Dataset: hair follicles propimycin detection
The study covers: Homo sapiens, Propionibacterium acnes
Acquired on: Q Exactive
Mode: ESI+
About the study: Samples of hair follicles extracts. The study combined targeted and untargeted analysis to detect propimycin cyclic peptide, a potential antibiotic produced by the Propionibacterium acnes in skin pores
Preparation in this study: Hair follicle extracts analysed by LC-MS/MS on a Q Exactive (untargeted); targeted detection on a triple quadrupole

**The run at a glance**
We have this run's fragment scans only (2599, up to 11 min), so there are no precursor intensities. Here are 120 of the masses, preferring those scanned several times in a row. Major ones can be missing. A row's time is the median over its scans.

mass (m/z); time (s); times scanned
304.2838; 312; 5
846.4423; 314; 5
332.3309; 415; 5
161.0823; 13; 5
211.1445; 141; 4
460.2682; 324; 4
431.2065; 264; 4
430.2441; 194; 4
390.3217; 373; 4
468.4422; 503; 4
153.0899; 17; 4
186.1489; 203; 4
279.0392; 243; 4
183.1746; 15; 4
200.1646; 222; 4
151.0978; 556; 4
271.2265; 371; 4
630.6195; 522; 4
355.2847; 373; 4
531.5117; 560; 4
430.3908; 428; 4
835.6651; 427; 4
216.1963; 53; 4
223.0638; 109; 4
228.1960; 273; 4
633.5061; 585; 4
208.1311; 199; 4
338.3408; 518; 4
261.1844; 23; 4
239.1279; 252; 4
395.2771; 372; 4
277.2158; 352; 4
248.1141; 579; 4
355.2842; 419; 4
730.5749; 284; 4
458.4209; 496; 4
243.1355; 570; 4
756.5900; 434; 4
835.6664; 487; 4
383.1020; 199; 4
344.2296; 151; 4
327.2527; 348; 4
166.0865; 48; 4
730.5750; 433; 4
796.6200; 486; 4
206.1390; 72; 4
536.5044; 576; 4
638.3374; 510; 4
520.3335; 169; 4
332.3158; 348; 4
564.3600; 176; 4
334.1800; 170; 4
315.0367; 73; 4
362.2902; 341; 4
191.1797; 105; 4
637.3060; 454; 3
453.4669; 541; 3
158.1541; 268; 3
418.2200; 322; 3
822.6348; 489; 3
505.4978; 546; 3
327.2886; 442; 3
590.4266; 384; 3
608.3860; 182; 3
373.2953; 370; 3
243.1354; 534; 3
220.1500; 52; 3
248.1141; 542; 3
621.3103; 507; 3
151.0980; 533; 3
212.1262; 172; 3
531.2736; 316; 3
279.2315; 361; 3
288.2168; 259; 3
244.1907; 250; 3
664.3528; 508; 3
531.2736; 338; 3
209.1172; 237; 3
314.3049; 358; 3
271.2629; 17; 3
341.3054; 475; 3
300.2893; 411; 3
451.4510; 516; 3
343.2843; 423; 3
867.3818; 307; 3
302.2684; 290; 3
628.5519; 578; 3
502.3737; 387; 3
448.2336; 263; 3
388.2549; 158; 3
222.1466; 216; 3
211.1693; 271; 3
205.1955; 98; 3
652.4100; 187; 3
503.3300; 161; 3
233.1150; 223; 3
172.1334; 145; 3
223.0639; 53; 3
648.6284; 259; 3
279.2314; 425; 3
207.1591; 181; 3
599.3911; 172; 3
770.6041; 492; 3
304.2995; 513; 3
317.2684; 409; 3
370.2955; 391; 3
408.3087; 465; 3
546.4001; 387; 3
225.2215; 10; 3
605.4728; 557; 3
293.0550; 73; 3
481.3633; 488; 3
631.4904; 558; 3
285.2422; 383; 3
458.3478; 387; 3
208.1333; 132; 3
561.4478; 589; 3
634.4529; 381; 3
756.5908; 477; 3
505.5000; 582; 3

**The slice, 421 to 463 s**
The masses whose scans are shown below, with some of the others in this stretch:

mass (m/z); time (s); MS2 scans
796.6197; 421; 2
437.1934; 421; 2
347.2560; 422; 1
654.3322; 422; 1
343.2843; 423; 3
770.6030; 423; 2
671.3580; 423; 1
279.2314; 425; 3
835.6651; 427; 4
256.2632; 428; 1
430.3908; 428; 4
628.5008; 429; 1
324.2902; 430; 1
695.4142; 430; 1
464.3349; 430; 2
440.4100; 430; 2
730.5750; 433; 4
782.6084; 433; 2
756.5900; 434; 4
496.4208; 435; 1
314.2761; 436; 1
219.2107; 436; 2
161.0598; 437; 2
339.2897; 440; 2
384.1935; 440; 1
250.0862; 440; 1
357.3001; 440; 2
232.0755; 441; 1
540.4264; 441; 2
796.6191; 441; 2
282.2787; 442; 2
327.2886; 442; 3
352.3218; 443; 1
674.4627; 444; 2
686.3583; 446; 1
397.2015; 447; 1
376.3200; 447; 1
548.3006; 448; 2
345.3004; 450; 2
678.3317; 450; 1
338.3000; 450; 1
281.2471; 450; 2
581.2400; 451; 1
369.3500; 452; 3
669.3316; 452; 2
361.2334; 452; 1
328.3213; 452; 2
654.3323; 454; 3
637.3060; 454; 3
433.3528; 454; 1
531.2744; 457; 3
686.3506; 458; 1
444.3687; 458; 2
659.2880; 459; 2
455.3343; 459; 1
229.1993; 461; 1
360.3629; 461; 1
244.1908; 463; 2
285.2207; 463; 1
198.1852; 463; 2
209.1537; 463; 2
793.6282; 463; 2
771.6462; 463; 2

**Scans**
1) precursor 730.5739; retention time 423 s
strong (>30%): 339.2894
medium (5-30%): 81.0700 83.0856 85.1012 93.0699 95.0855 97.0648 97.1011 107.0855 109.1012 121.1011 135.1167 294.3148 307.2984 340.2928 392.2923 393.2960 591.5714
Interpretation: Ion formula C41H81NO7P+; adduct and structure open. Class: Glycerophospholipids.
Assigned peaks:
  81.0700: C6H9+
  83.0856: C6H11+
  85.1012: C6H13+
  93.0699: C7H9+
  95.0855: C7H11+
  97.0648: C6H9O+
  97.1011: C7H13+
  107.0855: C8H11+
  109.1012: C8H13+
  294.3148: C20H40N+
  307.2984: C21H39O+
  339.2894: C21H39O3+
  392.2923: C20H43NO4P+
  591.5714: C39H75O3+

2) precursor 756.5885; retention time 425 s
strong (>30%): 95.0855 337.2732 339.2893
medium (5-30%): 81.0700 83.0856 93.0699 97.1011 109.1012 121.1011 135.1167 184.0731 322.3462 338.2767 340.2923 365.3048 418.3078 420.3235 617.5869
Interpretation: C43H83NO7P+; most likely C43H82NO7P as [M+H]+. No structure assigned.
Assigned peaks:
  81.0700: C6H9+
  83.0856: C6H11+
  93.0699: C7H9+
  95.0855: C7H11+
  97.1011: C7H13+
  109.1012: C8H13+
  184.0731: C5H15NO4P+
  322.3462: C22H44N+
  337.2732: C21H37O3+
  339.2893: C21H39O3+
  365.3048: C23H41O3+
  418.3078: C22H45NO4P+
  420.3235: C22H47NO4P+
  617.5869: C41H77O3+

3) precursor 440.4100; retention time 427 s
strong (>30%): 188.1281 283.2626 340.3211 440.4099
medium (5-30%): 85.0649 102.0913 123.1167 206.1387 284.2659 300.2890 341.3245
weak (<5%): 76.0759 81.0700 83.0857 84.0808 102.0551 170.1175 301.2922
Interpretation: C27H54NO3+; most likely C27H53NO3 as [M+H]+. No structure assigned.
Assigned peaks:
  81.0700: C6H9+
  84.0808: C5H10N+
  85.0649: C5H9O+
  102.0551: C4H8NO2+
  102.0913: C5H12NO+
  188.1281: C9H18NO3+
  283.2626: C18H35O2+
  300.2890: C18H38NO2+
  340.3211: C21H42NO2+
  440.4099: C27H54NO3+ precursor
Possible structures for C27H53NO3 [M+H]+ (probability):
  0.20 CCCCCCCCCCCCCCCC(=O)OCCN1C(C)(C)CC(O)CC1(C)C (in silico)
  0.80 something else

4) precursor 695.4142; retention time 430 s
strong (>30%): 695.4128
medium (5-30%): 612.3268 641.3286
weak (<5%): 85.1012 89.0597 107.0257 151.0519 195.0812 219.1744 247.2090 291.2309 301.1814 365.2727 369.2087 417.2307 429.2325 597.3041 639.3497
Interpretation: Best ion formula, uncertain: C39H60NaO9+. This scan alone may not settle the call.
Assigned peaks:
  85.1012: C6H13+
  195.0812: C14H11O+
  219.1744: C15H23O+
  301.1814: C19H25O3+
  597.3041: C32H46NaO9+ (loss of C7H14)
  612.3268: C33H49NaO9+•
  639.3497: C35H52NaO9+ (loss of C4H8)
  695.4128: C39H60NaO9+ precursor

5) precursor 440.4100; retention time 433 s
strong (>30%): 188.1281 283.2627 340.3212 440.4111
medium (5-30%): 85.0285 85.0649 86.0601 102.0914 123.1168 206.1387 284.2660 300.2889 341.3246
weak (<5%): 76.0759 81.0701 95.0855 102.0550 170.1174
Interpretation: Best ion formula, uncertain: C27H54NO3+.
Assigned peaks:
  76.0759: C3H10NO+
  81.0701: C6H9+
  85.0285: C4H5O2+
  85.0649: C5H9O+
  86.0601: C4H8NO+
  102.0914: C5H12NO+
  170.1174: C9H16NO2+
  188.1281: C9H18NO3+
  283.2627: C18H35O2+
  300.2889: C18H38NO2+
  340.3212: C21H42NO2+
  440.4111: C27H54NO3+ precursor

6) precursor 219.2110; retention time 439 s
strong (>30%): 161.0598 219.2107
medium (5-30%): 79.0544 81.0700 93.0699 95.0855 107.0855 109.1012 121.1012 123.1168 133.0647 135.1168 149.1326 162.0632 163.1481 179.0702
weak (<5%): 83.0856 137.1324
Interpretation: Ion formula C16H27+; adduct and structure open. This scan alone may not settle the call.

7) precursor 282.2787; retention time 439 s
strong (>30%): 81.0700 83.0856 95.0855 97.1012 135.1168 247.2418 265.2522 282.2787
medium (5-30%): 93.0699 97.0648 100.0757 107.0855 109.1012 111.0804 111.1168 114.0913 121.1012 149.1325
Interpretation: Tentatively the lipid FA 18:1 amide (C18H35NO, [M+H]+).
Assigned peaks:
  81.0700: C6H9+
  83.0856: C6H11+
  93.0699: C7H9+
  95.0855: C7H11+
  97.0648: C6H9O+
  97.1012: C7H13+
  100.0757: C5H10NO+
  107.0855: C8H11+
  109.1012: C8H13+
  111.0804: C7H11O+
  111.1168: C8H15+
  114.0913: C6H12NO+
  149.1325: C11H17+
  247.2418: C18H31+ (loss of H2O + NH3)
  265.2522: C18H33O+ (loss of NH3)
  282.2787: C18H36NO+ precursor

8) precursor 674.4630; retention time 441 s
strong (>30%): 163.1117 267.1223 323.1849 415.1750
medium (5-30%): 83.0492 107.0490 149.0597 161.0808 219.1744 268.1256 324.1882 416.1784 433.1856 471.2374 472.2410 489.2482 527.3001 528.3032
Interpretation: Likely CC(C)(C)c1cc(CCC(=O)OCC(CO)(CO)COC(=O)CCc2cc(C(C)(C)C)c(O)c(C(C)(C)C)c2)cc(C(C)(C)C)c1O (C39H60O8, [M+NH4]+). Class: Benzene and substituted derivatives.
Assigned peaks:
  83.0492: C5H7O+
  107.0490: C7H7O+ hydroxybenzyl
  149.0597: C9H9O2+
  161.0808: C7H13O4+
  163.1117: C11H15O+
  219.1744: C15H23O+ from *Cc1cc(C(C)(C)C)c(O)c(C(C)(C)C)c1
  267.1223: C14H19O5+
  323.1849: C18H27O5+
  433.1856: C23H29O8+
  489.2482: C27H37O8+
Possible structures for C39H60O8 [M+NH4]+ (probability):
  0.76 CC(C)(C)c1cc(CCC(=O)OCC(CO)(CO)COC(=O)CCc2cc(C(C)(C)C)c(O)c(C(C)(C)C)c2)cc(C(C)(C)C)c1O
  0.24 something else

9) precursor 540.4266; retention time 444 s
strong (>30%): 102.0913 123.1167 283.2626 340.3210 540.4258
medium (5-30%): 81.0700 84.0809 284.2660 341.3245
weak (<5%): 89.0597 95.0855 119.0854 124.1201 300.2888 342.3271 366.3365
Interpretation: C31H58NO6+; most likely C31H57NO6 as [M+H]+. No structure assigned.
Assigned peaks:
  81.0700: C6H9+
  84.0809: C5H10N+
  102.0913: C5H12NO+
  283.2626: C18H35O2+
  340.3210: C21H42NO2+
  366.3365: C23H44NO2+
  540.4258: C31H58NO6+ precursor
Possible structures for C31H57NO6 [M+H]+ (probability):
  0.23 CCCCCCCCCCCCCCCC(=O)OCCN1C(C)(C)CC(OC(=O)CCC(=O)O)CC1(C)C (in silico)
  0.77 something else

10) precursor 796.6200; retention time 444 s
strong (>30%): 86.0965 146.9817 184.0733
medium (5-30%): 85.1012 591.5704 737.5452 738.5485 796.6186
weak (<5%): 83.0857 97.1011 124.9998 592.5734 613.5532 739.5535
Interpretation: Best ion formula, uncertain: C44H88NNaO7P+. Class: Glycerophospholipids.
Assigned peaks:
  83.0857: C6H11+
  85.1012: C6H13+
  86.0965: C5H12N+
  146.9817: C2H5NaO4P+
  737.5452: C41H79NaO7P+ (loss of C3H9N)
  796.6186: C44H88NNaO7P+ precursor

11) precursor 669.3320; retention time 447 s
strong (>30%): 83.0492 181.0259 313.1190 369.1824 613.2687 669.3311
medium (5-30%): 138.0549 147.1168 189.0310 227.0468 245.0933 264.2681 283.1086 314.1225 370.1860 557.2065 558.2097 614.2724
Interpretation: Best ion formula, uncertain: C34H55O9P2+.
Assigned peaks:
  83.0492: C5H7O+
  147.1168: C11H15+
  181.0259: C5H10O5P+
  189.0310: C7H10O4P+
  227.0468: C10H12O4P+
  245.0933: C11H18O4P+
  283.1086: C14H20O4P+
  313.1190: C15H22O5P+
  369.1824: C19H30O5P+
  557.2065: C26H39O9P2+
  613.2687: C30H47O9P2+ (loss of C4H8)
  669.3311: C34H55O9P2+ precursor

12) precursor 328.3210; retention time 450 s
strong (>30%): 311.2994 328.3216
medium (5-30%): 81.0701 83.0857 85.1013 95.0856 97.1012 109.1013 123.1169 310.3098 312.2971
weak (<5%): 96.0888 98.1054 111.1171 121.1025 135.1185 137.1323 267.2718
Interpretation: Ion formula C20H42NO2+; adduct and structure open.
Assigned peaks:
  81.0701: C6H9+
  83.0857: C6H11+
  85.1013: C6H13+
  95.0856: C7H11+
  97.1012: C7H13+
  109.1013: C8H13+
  111.1171: C8H15+
  137.1323: C10H17+
  310.3098: C20H40NO+ (loss of H2O)
  328.3216: C20H42NO2+ precursor

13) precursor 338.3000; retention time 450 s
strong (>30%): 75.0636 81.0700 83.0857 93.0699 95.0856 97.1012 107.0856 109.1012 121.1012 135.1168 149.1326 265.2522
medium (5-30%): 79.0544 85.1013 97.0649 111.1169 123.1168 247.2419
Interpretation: Fragments with one fitting formula: 111.1169 C8H15+, 109.1012 C8H13+, 107.0856 C8H11+, 97.1012 C7H13+, 95.0856 C7H11+, 93.0699 C7H9+, 85.1013 C6H13+, 83.0857 C6H11+, 81.0700 C6H9+, 79.0544 C6H7+.

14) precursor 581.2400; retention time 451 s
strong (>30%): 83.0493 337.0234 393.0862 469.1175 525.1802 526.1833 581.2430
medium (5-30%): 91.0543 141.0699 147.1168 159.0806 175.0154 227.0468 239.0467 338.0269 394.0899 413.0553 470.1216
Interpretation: Fragments with one fitting formula: 147.1168 C11H15+, 141.0699 C11H9+, 91.0543 C7H7+.

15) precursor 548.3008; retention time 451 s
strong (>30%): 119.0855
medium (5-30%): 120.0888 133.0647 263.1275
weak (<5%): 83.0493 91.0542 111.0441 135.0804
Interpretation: Fragments with one fitting formula: 119.0855 C9H11+.

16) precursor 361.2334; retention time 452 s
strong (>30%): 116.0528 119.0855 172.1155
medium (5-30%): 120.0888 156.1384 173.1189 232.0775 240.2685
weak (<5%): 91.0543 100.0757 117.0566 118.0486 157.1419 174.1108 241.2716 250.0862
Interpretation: Best ion formula, uncertain: C18H37N2OS2+.
Assigned peaks:
  116.0528: C5H10NS+
  119.0855: C9H11+
  156.1384: C9H18NO+
  172.1155: C9H18NS+
  240.2685: C16H34N+
Possible structures for C18H36N2OS2 [M+H]+ (probability):
  0.14 CCCCN(CCCC)C(=S)OC(=S)N(CCCC)CCCC (in silico)
  0.86 something else

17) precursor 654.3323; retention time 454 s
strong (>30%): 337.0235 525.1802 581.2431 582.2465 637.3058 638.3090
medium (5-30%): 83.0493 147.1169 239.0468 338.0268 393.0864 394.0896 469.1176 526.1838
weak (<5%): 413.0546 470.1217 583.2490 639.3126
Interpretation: [M+NH4]+ of C33H50O8P2; best candidate, uncertain: CC(C)(C)c1ccc(OP2(=O)OCC3(CO2)COP(=O)(Oc2ccc(C(C)(C)C)cc2C(C)(C)C)OC3)c(C(C)(C)C)c1.
Assigned peaks:
  83.0493: C5H7O+
  147.1169: C11H15+
  239.0468: C11H12O4P+
  337.0235: C11H15O8P2+
  393.0864: C15H23O8P2+
  469.1176: C21H27O8P2+
  525.1802: C25H35O8P2+
  581.2431: C29H43O8P2+ (loss of C4H11N)
  637.3058: C33H51O8P2+ (loss of NH3)
Possible structures for C33H50O8P2 [M+NH4]+ (probability):
  0.64 CC(C)(C)c1ccc(OP2(=O)OCC3(CO2)COP(=O)(Oc2ccc(C(C)(C)C)cc2C(C)(C)C)OC3)c(C(C)(C)C)c1
  0.36 something else

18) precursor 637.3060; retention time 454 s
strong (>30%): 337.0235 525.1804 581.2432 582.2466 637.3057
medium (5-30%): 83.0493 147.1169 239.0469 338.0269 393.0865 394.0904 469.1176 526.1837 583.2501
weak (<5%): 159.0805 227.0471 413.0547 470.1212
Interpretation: Comes out with scan 17, and the two masses fit one molecule, C33H50O8P2, as [M+NH4]+ there and [M+H]+ here. That would make the ion C33H51O8P2+.
Assigned peaks:
  83.0493: C5H7O+
  147.1169: C11H15+
  239.0469: C11H12O4P+
  337.0235: C11H15O8P2+
  393.0865: C15H23O8P2+
  469.1176: C21H27O8P2+
  525.1804: C25H35O8P2+
  581.2432: C29H43O8P2+ (loss of C4H8)
  637.3057: C33H51O8P2+ precursor
Possible structures for C33H50O8P2 [M+H]+ (probability):
  0.47 CC(C)(C)c1ccc(OP2(=O)OCC3(CO2)COP(=O)(Oc2ccc(C(C)(C)C)cc2C(C)(C)C)OC3)c(C(C)(C)C)c1
  0.53 something else

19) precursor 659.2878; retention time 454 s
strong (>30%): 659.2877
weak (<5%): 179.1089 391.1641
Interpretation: Appears at about the same time as scan 17, and together they fit one molecule, C33H50O8P2, as [M+NH4]+ there and [M+Na]+ here. [M+Na]+ of C33H50O8P2; best candidate, uncertain: CC(C)(C)c1ccc(OP2(=O)OCC3(CO2)COP(=O)(Oc2ccc(C(C)(C)C)cc2C(C)(C)C)OC3)c(C(C)(C)C)c1. Another ion of the same compound would help confirm this.

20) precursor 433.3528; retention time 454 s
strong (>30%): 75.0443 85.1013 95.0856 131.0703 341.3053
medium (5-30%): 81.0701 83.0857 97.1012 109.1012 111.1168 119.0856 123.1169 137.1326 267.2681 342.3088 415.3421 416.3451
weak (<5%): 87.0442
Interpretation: Tentatively 3-(2,3-Dihydroxypropoxy)-2-hydroxypropyl stearate, CCCCCCCCCCCCCCCCCC(=O)OCC(O)COCC(O)CO or a related isomer (C24H48O6, [M+H]+). Class: Glycerolipids.
Assigned peaks:
  75.0443: C3H7O2+
  81.0701: C6H9+
  83.0857: C6H11+
  85.1013: C6H13+
  87.0442: C4H7O2+
  95.0856: C7H11+
  97.1012: C7H13+
  109.1012: C8H13+
  111.1168: C8H15+
  119.0856: C9H11+
  131.0703: C6H11O3+
  137.1326: C10H17+
  267.2681: C18H35O+
  341.3053: C21H41O3+ (loss of C3H8O3)
  415.3421: C24H47O5+ (loss of H2O)

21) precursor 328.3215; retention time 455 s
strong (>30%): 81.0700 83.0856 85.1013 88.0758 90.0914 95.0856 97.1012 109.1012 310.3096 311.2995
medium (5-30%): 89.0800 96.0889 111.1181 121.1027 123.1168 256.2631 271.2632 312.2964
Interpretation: Precursor loses H2O to 310.3096. Fragments with one fitting formula: 109.1012 C8H13+, 97.1012 C7H13+, 95.0856 C7H11+, 90.0914 C4H12NO+, 88.0758 C4H10NO+, 85.1013 C6H13+, 83.0856 C6H11+, 81.0700 C6H9+.

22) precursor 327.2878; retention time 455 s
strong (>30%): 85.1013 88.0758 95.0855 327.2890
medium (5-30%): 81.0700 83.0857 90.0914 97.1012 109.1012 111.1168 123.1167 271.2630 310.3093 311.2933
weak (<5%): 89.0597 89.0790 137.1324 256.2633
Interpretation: Ion formula C20H39O3+; adduct and structure open.
Assigned peaks:
  81.0700: C6H9+
  83.0857: C6H11+
  85.1013: C6H13+
  95.0855: C7H11+
  97.1012: C7H13+
  109.1012: C8H13+
  111.1168: C8H15+
  137.1324: C10H17+
  271.2630: C17H35O2+ (loss of C3H4O)
  327.2890: C20H39O3+ precursor

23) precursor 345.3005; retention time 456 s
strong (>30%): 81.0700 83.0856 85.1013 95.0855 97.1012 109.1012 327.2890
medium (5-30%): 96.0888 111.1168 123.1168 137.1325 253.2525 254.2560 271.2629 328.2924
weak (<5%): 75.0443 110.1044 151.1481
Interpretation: C20H41O4+; most likely C20H40O4 as [M+H]+. No structure assigned.
Assigned peaks:
  75.0443: C3H7O2+
  81.0700: C6H9+
  83.0856: C6H11+
  85.1013: C6H13+
  95.0855: C7H11+
  97.1012: C7H13+
  109.1012: C8H13+
  111.1168: C8H15+
  137.1325: C10H17+
  151.1481: C11H19+
  253.2525: C17H33O+ (loss of C3H8O3)
  271.2629: C17H35O2+ (loss of C3H6O2)
  327.2890: C20H39O3+ (loss of H2O)

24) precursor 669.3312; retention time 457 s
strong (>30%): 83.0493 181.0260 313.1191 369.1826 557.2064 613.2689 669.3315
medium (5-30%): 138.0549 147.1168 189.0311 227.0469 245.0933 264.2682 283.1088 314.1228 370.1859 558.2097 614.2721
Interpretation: Precursor loses C4H8 to 613.2689. Fragments with one fitting formula: 147.1168 C11H15+. Tentative formulas, best first: C41H46N2NaO5+ 0.16.

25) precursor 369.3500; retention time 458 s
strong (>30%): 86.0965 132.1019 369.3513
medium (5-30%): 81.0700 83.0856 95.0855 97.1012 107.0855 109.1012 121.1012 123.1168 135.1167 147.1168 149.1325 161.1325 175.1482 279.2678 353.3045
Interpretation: Fragments with one fitting formula: 161.1325 C12H17+, 149.1325 C11H17+, 147.1168 C11H15+, 109.1012 C8H13+, 107.0855 C8H11+, 97.1012 C7H13+, 95.0855 C7H11+, 86.0965 C5H12N+, 83.0856 C6H11+, 81.0700 C6H9+. Possible markers: 86.0965 (leucine or isoleucine immonium).

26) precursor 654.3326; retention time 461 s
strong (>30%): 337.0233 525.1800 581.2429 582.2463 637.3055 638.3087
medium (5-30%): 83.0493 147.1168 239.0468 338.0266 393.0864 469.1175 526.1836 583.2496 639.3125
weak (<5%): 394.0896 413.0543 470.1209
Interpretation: [M+NH4]+ of C33H50O8P2; best candidate, uncertain: CC(C)(C)c1ccc(OP2(=O)OCC3(CO2)COP(=O)(Oc2ccc(C(C)(C)C)cc2C(C)(C)C)OC3)c(C(C)(C)C)c1.
Assigned peaks:
  83.0493: C5H7O+
  147.1168: C11H15+
  239.0468: C11H12O4P+
  337.0233: C11H15O8P2+
  393.0864: C15H23O8P2+
  469.1175: C21H27O8P2+
  525.1800: C25H35O8P2+
  581.2429: C29H43O8P2+ (loss of C4H11N)
  637.3055: C33H51O8P2+ (loss of NH3)
Possible structures for C33H50O8P2 [M+NH4]+ (probability):
  0.64 CC(C)(C)c1ccc(OP2(=O)OCC3(CO2)COP(=O)(Oc2ccc(C(C)(C)C)cc2C(C)(C)C)OC3)c(C(C)(C)C)c1
  0.36 something else

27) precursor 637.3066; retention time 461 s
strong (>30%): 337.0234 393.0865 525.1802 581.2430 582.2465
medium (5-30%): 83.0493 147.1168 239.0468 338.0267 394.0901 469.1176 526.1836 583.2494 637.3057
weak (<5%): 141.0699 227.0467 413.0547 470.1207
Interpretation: Comes out with scan 17, and together they fit one molecule, C33H50O8P2, as [M+NH4]+ there and [M+H]+ here. So this ion is probably C33H51O8P2+.
Assigned peaks:
  83.0493: C5H7O+
  147.1168: C11H15+
  239.0468: C11H12O4P+
  337.0234: C11H15O8P2+
  393.0865: C15H23O8P2+
  469.1176: C21H27O8P2+
  525.1802: C25H35O8P2+
  581.2430: C29H43O8P2+ (loss of C4H8)
  637.3057: C33H51O8P2+ precursor
Possible structures for C33H50O8P2 [M+H]+ (probability):
  0.47 CC(C)(C)c1ccc(OP2(=O)OCC3(CO2)COP(=O)(Oc2ccc(C(C)(C)C)cc2C(C)(C)C)OC3)c(C(C)(C)C)c1
  0.53 something else

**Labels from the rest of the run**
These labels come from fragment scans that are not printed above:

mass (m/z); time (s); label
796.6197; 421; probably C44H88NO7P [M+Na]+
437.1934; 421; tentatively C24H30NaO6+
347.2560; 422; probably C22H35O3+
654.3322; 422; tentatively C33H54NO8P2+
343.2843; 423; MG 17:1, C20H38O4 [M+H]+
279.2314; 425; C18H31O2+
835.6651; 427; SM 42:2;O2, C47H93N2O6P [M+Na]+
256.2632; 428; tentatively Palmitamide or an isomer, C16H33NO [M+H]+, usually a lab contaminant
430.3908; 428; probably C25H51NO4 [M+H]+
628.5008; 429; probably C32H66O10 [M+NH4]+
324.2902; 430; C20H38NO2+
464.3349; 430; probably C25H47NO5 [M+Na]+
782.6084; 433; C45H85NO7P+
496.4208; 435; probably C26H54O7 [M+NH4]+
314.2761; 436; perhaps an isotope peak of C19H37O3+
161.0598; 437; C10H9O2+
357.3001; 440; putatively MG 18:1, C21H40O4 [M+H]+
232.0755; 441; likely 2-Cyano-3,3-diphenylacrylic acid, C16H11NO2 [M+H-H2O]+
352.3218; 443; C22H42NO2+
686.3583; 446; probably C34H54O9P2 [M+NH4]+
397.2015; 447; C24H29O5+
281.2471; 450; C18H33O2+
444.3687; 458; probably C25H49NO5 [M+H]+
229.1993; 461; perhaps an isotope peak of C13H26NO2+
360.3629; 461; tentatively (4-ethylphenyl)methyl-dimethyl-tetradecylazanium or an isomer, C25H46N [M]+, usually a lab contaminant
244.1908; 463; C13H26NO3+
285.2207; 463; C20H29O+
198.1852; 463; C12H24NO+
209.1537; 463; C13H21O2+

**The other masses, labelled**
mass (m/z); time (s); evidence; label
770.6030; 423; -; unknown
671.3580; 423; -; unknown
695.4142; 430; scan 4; tentatively C39H60NaO9+
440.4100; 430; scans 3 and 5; probably C27H53NO3 [M+H]+
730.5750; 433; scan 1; C41H81NO7P+
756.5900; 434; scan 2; probably C43H82NO7P [M+H]+
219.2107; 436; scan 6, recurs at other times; probably C16H27+ (perhaps background, or a peak's tail)
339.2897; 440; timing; probably [M+H-H2O]+ of the molecule that gives 357.3001 (putatively MG 18:1)
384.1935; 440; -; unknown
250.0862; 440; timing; probably [M+H]+ of the molecule that gives 232.0755 (likely 2-Cyano-3,3-diphenylacrylic acid)
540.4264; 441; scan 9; probably C31H57NO6 [M+H]+
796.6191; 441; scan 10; tentatively C44H88NNaO7P+
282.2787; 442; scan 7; tentatively FA 18:1 amide, C18H35NO [M+H]+, usually a lab contaminant
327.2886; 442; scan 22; C20H39O3+
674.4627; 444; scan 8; likely CC(C)(C)c1cc(CCC(=O)OCC(CO)(CO)COC(=O)CCc2cc(C(C)(C)C)c(O)c(C(C)(C)C)c2)cc(C(C)(C)C)c1O, C39H60O8 [M+NH4]+, usually a lab contaminant
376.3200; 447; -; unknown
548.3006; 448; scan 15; unknown
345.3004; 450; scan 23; probably C20H40O4 [M+H]+
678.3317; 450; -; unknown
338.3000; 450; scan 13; unknown
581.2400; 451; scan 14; unknown
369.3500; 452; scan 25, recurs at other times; unknown (perhaps background, or a peak's tail)
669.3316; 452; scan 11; tentatively C34H55O9P2+
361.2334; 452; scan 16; tentatively C18H37N2OS2+
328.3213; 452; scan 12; C20H42NO2+
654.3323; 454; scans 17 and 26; tentatively CC(C)(C)c1ccc(OP2(=O)OCC3(CO2)COP(=O)(Oc2ccc(C(C)(C)C)cc2C(C)(C)C)OC3)c(C(C)(C)C)c1, C33H50O8P2 [M+NH4]+, usually a lab contaminant
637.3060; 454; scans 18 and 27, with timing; probably [M+H]+ of the molecule that gives 654.3323 (C33H50O8P2), usually a lab contaminant
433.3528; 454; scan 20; tentatively 3-(2,3-Dihydroxypropoxy)-2-hydroxypropyl stearate or an isomer, C24H48O6 [M+H]+, usually a lab contaminant
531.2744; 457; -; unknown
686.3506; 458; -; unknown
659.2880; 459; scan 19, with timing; probably [M+Na]+ of the molecule that gives 654.3323 (C33H50O8P2), usually a lab contaminant
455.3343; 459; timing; probably [M+Na]+ of the molecule that gives 433.3528 (C24H48O6), usually a lab contaminant
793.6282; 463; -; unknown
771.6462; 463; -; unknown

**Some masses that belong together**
- At 440 s, 2 masses probably come from one molecule, putatively MG 18:1 (C21H40O4): 357.3001 [M+H]+ and 339.2897 [M+H-H2O]+.
- At 441 s, 2 masses probably come from one molecule, likely 2-Cyano-3,3-diphenylacrylic acid (C16H11NO2): 232.0755 [M+H-H2O]+ and 250.0862 [M+H]+.
- At 454 s, 3 masses probably come from one molecule, tentatively CC(C)(C)c1ccc(OP2(=O)OCC3(CO2)COP(=O)(Oc2ccc(C(C)(C)C)cc2C(C)(C)C)OC3)c(C(C)(C)C)c1 (C33H50O8P2), usually a lab contaminant: 654.3323 [M+NH4]+, 637.3060 [M+H]+ and 659.2880 [M+Na]+.
- At 454 s, 2 masses probably come from one molecule, tentatively 3-(2,3-Dihydroxypropoxy)-2-hydroxypropyl stearate or an isomer (C24H48O6), usually a lab contaminant: 433.3528 [M+H]+ and 455.3343 [M+Na]+.